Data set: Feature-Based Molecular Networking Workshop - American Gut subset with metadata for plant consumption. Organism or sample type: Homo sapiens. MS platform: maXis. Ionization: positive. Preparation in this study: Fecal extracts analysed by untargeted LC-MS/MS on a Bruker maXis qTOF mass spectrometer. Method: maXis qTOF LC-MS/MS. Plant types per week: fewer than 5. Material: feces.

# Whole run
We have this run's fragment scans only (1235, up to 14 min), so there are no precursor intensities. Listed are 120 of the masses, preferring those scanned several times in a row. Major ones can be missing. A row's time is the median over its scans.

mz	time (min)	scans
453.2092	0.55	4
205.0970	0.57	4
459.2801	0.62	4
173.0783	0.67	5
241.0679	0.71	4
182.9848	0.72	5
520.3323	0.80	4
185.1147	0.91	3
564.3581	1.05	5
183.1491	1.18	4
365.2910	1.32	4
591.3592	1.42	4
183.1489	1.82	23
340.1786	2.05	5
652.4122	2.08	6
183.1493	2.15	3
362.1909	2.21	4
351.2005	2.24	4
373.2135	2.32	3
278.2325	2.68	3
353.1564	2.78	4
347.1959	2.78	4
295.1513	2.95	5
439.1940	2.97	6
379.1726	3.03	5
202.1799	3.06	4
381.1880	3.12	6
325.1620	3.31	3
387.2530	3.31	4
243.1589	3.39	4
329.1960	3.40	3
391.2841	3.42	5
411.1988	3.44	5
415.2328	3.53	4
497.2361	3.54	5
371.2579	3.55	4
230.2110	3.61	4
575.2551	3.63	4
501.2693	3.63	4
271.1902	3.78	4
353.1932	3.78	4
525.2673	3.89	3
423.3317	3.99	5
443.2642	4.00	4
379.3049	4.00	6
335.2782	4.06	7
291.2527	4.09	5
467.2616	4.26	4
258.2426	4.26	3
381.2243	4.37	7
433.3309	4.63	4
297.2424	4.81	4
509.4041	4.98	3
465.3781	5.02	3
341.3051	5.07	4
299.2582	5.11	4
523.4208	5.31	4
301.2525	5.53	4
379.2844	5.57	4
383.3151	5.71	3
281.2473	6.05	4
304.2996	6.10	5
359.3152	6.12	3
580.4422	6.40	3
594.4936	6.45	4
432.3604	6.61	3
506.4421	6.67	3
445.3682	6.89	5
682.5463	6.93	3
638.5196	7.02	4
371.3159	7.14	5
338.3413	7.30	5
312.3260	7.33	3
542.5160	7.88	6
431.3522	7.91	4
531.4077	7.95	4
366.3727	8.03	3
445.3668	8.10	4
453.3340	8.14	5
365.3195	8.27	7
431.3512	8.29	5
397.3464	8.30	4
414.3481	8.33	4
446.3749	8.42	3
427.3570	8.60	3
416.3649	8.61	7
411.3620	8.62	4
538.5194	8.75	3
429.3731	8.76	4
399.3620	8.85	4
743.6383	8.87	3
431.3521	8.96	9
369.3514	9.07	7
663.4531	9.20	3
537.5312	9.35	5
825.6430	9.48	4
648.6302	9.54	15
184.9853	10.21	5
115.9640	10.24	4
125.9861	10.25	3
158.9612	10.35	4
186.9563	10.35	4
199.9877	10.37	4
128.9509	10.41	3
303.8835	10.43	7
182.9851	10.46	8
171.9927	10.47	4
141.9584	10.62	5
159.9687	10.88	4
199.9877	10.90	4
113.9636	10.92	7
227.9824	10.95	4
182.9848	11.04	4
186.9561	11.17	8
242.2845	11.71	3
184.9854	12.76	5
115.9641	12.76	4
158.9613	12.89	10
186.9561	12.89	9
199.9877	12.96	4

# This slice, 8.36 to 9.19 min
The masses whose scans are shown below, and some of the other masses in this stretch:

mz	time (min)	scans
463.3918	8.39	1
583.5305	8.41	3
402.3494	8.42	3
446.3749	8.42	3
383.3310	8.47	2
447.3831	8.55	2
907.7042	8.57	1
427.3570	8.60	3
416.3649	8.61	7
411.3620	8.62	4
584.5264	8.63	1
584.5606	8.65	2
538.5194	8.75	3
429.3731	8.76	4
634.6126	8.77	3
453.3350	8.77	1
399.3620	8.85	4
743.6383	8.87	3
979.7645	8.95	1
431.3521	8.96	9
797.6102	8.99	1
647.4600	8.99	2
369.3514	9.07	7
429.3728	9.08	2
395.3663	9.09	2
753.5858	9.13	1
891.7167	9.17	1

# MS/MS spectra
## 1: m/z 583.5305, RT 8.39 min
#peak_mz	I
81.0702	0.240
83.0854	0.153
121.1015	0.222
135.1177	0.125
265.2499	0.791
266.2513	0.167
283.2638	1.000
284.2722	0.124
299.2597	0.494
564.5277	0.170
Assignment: Ion formula C36H71O5+; adduct and structure open. This scan alone may not settle the call.

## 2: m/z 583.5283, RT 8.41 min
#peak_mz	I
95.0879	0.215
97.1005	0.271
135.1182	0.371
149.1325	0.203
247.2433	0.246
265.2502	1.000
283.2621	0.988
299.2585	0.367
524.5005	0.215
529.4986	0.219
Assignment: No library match. Formula: undetermined. Losses from the precursor: 3 H2O to 529.4986. By mass alone: 149.1325 C11H17+.

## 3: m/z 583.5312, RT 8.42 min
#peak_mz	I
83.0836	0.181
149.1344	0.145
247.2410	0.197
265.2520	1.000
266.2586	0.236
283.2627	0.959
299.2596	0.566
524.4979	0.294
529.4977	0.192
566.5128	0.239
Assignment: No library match. Formula: undetermined.

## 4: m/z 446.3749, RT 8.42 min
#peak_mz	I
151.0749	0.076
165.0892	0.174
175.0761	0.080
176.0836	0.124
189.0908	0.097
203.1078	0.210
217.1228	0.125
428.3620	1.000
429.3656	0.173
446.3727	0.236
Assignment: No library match. Candidate ion formulas, none certain: C27H48N3O2+, score 0.46.

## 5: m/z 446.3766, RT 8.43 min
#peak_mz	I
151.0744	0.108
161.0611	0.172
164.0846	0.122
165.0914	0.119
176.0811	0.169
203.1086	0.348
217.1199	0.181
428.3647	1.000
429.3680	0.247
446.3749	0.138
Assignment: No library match. Formula: undetermined. By mass alone: 165.0914 C10H13O2+.

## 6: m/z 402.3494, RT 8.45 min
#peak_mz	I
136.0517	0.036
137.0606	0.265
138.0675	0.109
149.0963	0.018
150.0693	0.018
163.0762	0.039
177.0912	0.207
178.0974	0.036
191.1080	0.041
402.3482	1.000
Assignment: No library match. Formula: undetermined. By mass alone: 149.0963 C10H13O+.

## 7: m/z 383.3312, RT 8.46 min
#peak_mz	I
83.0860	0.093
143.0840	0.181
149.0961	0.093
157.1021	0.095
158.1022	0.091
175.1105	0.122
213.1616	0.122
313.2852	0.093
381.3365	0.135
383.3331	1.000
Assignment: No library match. Formula: undetermined. By mass alone: 149.0961 C10H13O+, 83.0860 C6H11+.

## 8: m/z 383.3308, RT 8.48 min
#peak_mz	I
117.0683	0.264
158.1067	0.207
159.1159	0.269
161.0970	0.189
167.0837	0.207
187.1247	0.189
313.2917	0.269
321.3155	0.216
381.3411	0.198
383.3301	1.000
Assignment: Ion formula C27H43O+; adduct and structure open. This scan alone may not settle the call.

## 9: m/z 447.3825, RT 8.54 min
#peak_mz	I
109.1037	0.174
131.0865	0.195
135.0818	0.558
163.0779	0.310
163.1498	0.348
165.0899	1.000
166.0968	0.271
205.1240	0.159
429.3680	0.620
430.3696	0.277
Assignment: Best ion formula, uncertain: C29H51O3+.

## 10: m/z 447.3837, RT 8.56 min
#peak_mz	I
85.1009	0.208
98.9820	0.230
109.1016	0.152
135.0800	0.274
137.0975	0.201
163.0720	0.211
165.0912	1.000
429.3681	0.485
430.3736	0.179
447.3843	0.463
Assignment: Best ion formula, uncertain: C29H51O3+.

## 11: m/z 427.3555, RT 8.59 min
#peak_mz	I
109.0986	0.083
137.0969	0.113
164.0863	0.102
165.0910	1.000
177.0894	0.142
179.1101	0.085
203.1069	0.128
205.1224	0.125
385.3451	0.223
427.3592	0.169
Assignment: Likely formula C29H46O2 ([M+H]+, ion C29H47O2+).
Possible structures for C29H46O2 [M+H]+ (probability):
  CC(C)=CCCC(C)=CCCC(C)CCCC1(C)CCc2c(C)c(O)c(C)c(C)c2O1 0.15
  C=CC(C(C)CCC=C(C)CCCC(C)C)C1(C)CCc2c(C)c(O)c(C)c(C)c2O1 0.04
  Cc1c(C)c2c(c(C)c1O)CCC(C)(CCCC(C)CC=CC(C)C=CCC(C)C)O2 0.04
  none of these 0.77
Peaks:
  427.3592: C29H47O2+ precursor
  385.3451: C27H45O+ (loss of C2H2O)
  205.1224: C13H17O2+
  203.1069: C13H15O2+
  165.0910: C10H13O2+
  137.0969: C9H13O+

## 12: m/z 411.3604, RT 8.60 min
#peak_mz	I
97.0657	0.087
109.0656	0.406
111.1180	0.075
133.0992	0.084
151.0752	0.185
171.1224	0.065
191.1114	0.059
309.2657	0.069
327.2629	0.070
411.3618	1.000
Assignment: Best ion formula, uncertain: C29H47O+. This scan alone may not settle the call.

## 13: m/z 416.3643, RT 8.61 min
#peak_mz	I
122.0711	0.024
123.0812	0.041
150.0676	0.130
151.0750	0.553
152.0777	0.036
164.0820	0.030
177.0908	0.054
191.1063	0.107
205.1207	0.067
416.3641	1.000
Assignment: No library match. Candidate ion formulas, none certain: C24H51NO2P+, score 0.08.

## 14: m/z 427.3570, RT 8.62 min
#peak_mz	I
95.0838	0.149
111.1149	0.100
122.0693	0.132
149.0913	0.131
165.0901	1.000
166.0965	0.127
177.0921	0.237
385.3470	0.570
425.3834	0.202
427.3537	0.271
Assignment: Likely formula C29H46O2 ([M+H]+, ion C29H47O2+). Class: Prenol lipids.
Possible structures for C29H46O2 [M+H]+ (probability):
  CC(C)=CCCC(C)=CCCC(C)CCCC1(C)CCc2c(C)c(O)c(C)c(C)c2O1 0.22
  Cc1c(C)c2c(c(C)c1O)CCC(C)(CCCC(C)CC=CC(C)C=CCC(C)C)O2 0.05
  CC(C)=CCCC(C)CCCC(C)=CCCC1(C)CCc2c(C)c(O)c(C)c(C)c2O1 (in silico) 0.03
  none of these 0.70
Peaks:
  427.3537: C29H47O2+ precursor
  385.3470: C27H45O+ (loss of C2H2O)
  165.0901: C10H13O2+

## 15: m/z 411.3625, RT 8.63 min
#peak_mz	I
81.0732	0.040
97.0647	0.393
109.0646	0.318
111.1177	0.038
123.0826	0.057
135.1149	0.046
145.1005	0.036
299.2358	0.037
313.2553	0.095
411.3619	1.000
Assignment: Best ion formula, uncertain: C29H47O+. This scan alone may not settle the call.
Possible structures for C29H46O [M+H]+ (probability):
  Stigmasta-4,22-dien-3-one, CCC(C=CC(C)C1CCC2C3CCC4=CC(=O)CCC4(C)C3CCC12C)C(C)C 0.04
  C=C(CCC(C)C1CCC2C3CCC4=CC(=O)CCC4(C)C3CCC12C)C(C)(C)C 0.04
  CC(C)=C(C)CCC(C)C1CCC2C3C(C)CC4=CC(=O)CCC4(C)C3CCC12C 0.04
  CCC(=CCC(C)C)C(C)C1CCC2C3CCC4=CC(=O)CCC4(C)C3CCC12C 0.04
  C=C(C)C(C)(C)CCC(C)C1CCC2C3CCC4=CC(=O)CCC4(C)C3CCC12C 0.03
  none of these 0.81
Peaks:
  411.3619: C29H47O+ precursor
  299.2358: C21H31O+
  145.1005: C11H13+
  111.1177: C8H15+
  109.0646: C7H9O+
  97.0647: C6H9O+

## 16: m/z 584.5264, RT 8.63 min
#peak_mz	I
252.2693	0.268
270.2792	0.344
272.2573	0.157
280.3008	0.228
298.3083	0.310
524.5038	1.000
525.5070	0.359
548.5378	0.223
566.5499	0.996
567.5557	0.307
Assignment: Best ion formula, uncertain: C35H70NO5+.

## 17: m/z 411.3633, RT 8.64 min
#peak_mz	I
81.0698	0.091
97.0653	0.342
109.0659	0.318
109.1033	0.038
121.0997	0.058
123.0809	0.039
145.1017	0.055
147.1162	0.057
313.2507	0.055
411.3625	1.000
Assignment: Best ion formula, uncertain: C29H47O+. This scan alone may not settle the call.
Possible structures for C29H46O [M+H]+ (probability):
  Stigmasta-4,22-dien-3-one, CCC(C=CC(C)C1CCC2C3CCC4=CC(=O)CCC4(C)C3CCC12C)C(C)C 0.04
  C=C(CCC(C)C1CCC2C3CCC4=CC(=O)CCC4(C)C3CCC12C)C(C)(C)C 0.04
  CC(C)=C(C)CCC(C)C1CCC2C3C(C)CC4=CC(=O)CCC4(C)C3CCC12C 0.04
  CCC(=CCC(C)C)C(C)C1CCC2C3CCC4=CC(=O)CCC4(C)C3CCC12C 0.03
  C=C(C)C(C)(C)CCC(C)C1CCC2C3CCC4=CC(=O)CCC4(C)C3CCC12C 0.03
  none of these 0.82
Peaks:
  411.3625: C29H47O+ precursor
  147.1162: C11H15+
  145.1017: C11H13+
  123.0809: C8H11O+
  97.0653: C6H9O+
  81.0698: C6H9+

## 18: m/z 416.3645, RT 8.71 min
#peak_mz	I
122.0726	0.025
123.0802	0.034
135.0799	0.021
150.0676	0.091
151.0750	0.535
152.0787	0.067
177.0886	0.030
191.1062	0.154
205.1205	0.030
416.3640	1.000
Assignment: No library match. Candidate ion formulas, none certain: C24H51NO2P+, score 0.16. By mass alone: 123.0802 C8H11O+.

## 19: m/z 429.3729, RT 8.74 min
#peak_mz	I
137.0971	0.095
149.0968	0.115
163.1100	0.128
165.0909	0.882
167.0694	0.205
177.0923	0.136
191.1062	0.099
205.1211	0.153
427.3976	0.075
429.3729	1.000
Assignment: Ion formula C29H49O2+; adduct and structure open. This scan alone may not settle the call.
Peaks:
  429.3729: C29H49O2+ precursor
  191.1062: C12H15O2+
  165.0909: C10H13O2+
  149.0968: C10H13O+

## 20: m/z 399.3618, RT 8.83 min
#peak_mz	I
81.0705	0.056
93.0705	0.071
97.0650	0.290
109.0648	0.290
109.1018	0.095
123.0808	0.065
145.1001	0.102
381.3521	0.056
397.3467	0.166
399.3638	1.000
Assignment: Likely formula C28H46O ([M+H]+, ion C28H47O+). Class: Steroids and steroid derivatives.
Possible structures for C28H46O [M+H]+ (probability):
  CCC(C)CCCC(C)C1CCC2C3CCC4=CC(=O)CCC4(C)C3CCC12C 0.22
  campest-4-en-3-one, CC(C)C(C)CCC(C)C1CCC2C3CCC4=CC(=O)CCC4(C)C3CCC12C 0.13
  CC(C)CCCC(C)C1CCC2C3C(C)CC4=CC(=O)CCC4(C)C3CCC12C 0.06
  CCC(CCCC(C)C)C1CCC2C3CCC4=CC(=O)CCC4(C)C3CCC12C 0.04
  none of these 0.55
Peaks:
  399.3638: C28H47O+ precursor
  381.3521: C28H45+ (loss of H2O)
  123.0808: C8H11O+
  109.1018: C8H13+
  109.0648: C7H9O+
  97.0650: C6H9O+
  93.0705: C7H9+
  81.0705: C6H9+

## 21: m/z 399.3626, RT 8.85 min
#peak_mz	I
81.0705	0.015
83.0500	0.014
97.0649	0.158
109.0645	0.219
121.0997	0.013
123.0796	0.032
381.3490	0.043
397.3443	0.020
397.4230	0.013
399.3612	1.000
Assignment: Best ion formula, uncertain: C28H47O+. This scan alone may not settle the call.
Possible structures for C28H46O [M+H]+ (probability):
  CCC(C)CCCC(C)C1CCC2C3CCC4=CC(=O)CCC4(C)C3CCC12C 0.15
  campest-4-en-3-one, CC(C)C(C)CCC(C)C1CCC2C3CCC4=CC(=O)CCC4(C)C3CCC12C 0.04
  CC(C)CCCC(C)C1CCC2C3C(C)CC4=CC(=O)CCC4(C)C3CCC12C 0.03
  CCC(CCCC(C)C)C1CCC2C3CCC4=CC(=O)CCC4(C)C3CCC12C 0.03
  none of these 0.75
Peaks:
  399.3612: C28H47O+ precursor
  123.0796: C8H11O+
  109.0645: C7H9O+
  97.0649: C6H9O+
  83.0500: C5H7O+
  81.0705: C6H9+

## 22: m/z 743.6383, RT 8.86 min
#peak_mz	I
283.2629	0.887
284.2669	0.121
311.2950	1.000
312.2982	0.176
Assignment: Best ion formula, uncertain: C44H87O8+.
Possible structures for C44H86O8 [M+H]+ (probability):
  CCCCCCCCCCCCCCCCCC(=O)OCCOCCOCCOCCOCCOC(=O)CCCCCCCCCCCCCCC 0.45
  none of these 0.55
Peaks:
  311.2950: C20H39O2+
  283.2629: C18H35O2+

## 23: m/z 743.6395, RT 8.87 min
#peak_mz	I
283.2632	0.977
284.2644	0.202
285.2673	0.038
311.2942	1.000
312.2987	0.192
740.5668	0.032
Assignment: Best ion formula, uncertain: C44H87O8+.
Possible structures for C44H86O8 [M+H]+ (probability):
  CCCCCCCCCCCCCCCCCC(=O)OCCOCCOCCOCCOCCOC(=O)CCCCCCCCCCCCCCC 0.45
  none of these 0.55
Peaks:
  311.2942: C20H39O2+
  283.2632: C18H35O2+

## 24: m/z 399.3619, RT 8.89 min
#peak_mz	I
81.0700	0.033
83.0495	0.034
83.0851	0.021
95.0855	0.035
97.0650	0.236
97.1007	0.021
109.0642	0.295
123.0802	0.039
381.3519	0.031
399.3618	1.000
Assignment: [M+H]+ of C28H46O; best candidate, uncertain: campest-4-en-3-one, CC(C)C(C)CCC(C)C1CCC2C3CCC4=CC(=O)CCC4(C)C3CCC12C.
Possible structures for C28H46O [M+H]+ (probability):
  campest-4-en-3-one, CC(C)C(C)CCC(C)C1CCC2C3CCC4=CC(=O)CCC4(C)C3CCC12C 0.69
  CCC(C)CCCC(C)C1CCC2C3CCC4=CC(=O)CCC4(C)C3CCC12C 0.03
  none of these 0.28
Peaks:
  399.3618: C28H47O+ precursor
  381.3519: C28H45+ (loss of H2O)
  123.0802: C8H11O+
  109.0642: C7H9O+
  97.1007: C7H13+
  97.0650: C6H9O+
  95.0855: C7H11+
  83.0851: C6H11+
  83.0495: C5H7O+
  81.0700: C6H9+

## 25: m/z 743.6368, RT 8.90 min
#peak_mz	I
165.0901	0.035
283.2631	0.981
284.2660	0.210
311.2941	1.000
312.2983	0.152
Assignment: Best ion formula, uncertain: C44H87O8+.
Possible structures for C44H86O8 [M+H]+ (probability):
  CCCCCCCCCCCCCCCCCC(=O)OCCOCCOCCOCCOCCOC(=O)CCCCCCCCCCCCCCC 0.45
  none of these 0.55
Peaks:
  311.2941: C20H39O2+
  283.2631: C18H35O2+

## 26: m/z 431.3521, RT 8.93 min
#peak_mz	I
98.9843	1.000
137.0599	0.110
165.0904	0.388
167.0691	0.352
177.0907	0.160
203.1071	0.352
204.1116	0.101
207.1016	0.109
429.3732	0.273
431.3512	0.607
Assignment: Best ion formula, uncertain: C28H47O3+.

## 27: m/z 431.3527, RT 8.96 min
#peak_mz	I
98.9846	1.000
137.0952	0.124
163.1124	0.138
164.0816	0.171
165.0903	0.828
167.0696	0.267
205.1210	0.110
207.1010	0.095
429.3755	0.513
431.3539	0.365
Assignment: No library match. Formula: undetermined. By mass alone: 163.1124 C11H15O+.

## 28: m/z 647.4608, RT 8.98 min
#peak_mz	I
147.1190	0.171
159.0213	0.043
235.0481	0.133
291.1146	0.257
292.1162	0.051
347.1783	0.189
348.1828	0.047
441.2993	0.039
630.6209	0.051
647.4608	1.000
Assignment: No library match. Formula: undetermined.

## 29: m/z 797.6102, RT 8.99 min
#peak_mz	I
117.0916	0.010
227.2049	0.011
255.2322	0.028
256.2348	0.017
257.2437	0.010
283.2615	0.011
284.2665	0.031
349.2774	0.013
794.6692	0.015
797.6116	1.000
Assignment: Best ion formula, uncertain: C44H86NaO10+. This ion alone may not settle the call.

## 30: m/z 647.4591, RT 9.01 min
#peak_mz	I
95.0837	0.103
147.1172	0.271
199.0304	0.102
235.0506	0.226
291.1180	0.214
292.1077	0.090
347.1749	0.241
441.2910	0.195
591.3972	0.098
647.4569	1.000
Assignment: Best ion formula, uncertain: C42H64O3P+. The call may need more than this one scan.

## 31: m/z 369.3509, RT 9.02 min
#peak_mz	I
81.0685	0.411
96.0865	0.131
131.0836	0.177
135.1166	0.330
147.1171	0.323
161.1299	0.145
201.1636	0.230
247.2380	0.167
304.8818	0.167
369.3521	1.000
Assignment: Ion formula C27H45+; adduct and structure open.

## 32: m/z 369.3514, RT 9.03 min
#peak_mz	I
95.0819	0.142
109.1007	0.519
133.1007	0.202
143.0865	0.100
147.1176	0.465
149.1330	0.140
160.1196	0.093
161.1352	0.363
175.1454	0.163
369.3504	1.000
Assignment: Ion formula C27H45+; adduct and structure open.

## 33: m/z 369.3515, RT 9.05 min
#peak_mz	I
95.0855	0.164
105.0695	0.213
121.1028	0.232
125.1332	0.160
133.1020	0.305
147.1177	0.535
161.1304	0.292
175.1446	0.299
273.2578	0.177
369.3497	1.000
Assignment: Ion formula C27H45+; adduct and structure open. This scan alone may not settle the call.

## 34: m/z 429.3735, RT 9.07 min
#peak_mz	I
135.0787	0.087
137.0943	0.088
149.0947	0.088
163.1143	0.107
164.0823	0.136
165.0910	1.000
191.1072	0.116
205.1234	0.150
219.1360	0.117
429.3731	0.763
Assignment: Ion formula C29H49O2+; adduct and structure open. This scan alone may not settle the call.
Peaks:
  429.3731: C29H49O2+ precursor
  191.1072: C12H15O2+
  165.0910: C10H13O2+
  164.0823: C10H12O2+•

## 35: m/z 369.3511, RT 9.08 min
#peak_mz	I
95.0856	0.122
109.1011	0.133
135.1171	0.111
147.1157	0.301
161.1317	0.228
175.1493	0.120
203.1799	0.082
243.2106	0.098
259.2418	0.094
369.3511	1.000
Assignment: Ion formula C27H45+; adduct and structure open.
Peaks:
  369.3511: C27H45+ precursor
  259.2418: C19H31+
  243.2106: C18H27+
  203.1799: C15H23+
  161.1317: C12H17+
  135.1171: C10H15+
  109.1011: C8H13+
  95.0856: C7H11+

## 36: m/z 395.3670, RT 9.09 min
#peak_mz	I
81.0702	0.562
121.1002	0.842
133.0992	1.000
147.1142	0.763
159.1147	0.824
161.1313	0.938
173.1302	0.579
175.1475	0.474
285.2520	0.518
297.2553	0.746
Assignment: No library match. Formula: undetermined. By mass alone: 81.0702 C6H9+.

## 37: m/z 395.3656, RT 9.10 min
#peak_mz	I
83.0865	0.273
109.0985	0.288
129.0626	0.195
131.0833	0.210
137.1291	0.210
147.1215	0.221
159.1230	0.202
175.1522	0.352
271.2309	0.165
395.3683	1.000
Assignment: Best ion formula, uncertain: C29H47+. This scan alone may not settle the call. Some main peaks are unassigned, so the spectrum may be mixed.

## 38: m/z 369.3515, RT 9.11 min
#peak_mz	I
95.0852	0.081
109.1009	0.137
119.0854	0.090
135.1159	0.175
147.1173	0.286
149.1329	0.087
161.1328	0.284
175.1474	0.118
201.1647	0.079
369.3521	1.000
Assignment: [M+H-H2O]+ of C27H46O; best candidate, uncertain: Cholesterol, CC(C)CCCC(C)C1CCC2C3CC=C4CC(O)CCC4(C)C3CCC12C. Class: Steroids and steroid derivatives.
Possible structures for C27H46O [M+H-H2O]+ (probability):
  Cholesterol, CC(C)CCCC(C)C1CCC2C3CC=C4CC(O)CCC4(C)C3CCC12C 0.60
  none of these 0.40
Peaks:
  369.3521: C27H45+ precursor
  201.1647: C15H21+
  175.1474: C13H19+
  161.1328: C12H17+
  149.1329: C11H17+
  147.1173: C11H15+
  135.1159: C10H15+
  119.0854: C9H11+
  109.1009: C8H13+
  95.0852: C7H11+

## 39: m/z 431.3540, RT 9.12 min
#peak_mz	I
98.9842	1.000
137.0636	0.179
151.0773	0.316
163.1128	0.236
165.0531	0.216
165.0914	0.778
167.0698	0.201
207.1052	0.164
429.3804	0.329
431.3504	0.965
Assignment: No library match. Formula: undetermined. By mass alone: 165.0914 C10H13O2+.

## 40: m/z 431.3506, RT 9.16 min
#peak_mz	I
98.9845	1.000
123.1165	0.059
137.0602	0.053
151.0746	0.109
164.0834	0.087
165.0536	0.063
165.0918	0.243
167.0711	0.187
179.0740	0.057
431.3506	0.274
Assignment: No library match. Formula: undetermined. By mass alone: 137.0602 C8H9O2+, 123.1165 C9H15+.

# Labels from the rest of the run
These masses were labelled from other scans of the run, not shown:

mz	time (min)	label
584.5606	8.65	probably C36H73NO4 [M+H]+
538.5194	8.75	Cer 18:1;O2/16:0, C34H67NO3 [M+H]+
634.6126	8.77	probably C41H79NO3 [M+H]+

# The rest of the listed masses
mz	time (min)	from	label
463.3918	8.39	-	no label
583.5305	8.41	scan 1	probably C36H71O5+
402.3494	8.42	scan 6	no label
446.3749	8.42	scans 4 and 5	no label
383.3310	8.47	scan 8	probably C27H43O+
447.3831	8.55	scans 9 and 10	tentatively C29H51O3+
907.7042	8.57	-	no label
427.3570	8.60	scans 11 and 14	probably C29H46O2 [M+H]+
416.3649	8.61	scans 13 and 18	no label
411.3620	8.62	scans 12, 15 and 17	tentatively C29H47O+
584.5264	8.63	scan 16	tentatively C35H70NO5+
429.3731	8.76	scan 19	probably C29H49O2+
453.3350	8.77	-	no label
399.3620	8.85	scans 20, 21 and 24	tentatively campest-4-en-3-one, C28H46O [M+H]+
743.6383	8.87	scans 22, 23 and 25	tentatively C44H87O8+
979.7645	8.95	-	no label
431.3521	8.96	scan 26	tentatively C28H47O3+
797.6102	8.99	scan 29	tentatively C44H86NaO10+
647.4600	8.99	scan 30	tentatively C42H64O3P+
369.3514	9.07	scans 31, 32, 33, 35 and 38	tentatively Cholesterol, C27H46O [M+H-H2O]+
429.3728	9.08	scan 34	probably C29H49O2+
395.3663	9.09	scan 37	tentatively C29H47+ (the spectrum may be mixed)
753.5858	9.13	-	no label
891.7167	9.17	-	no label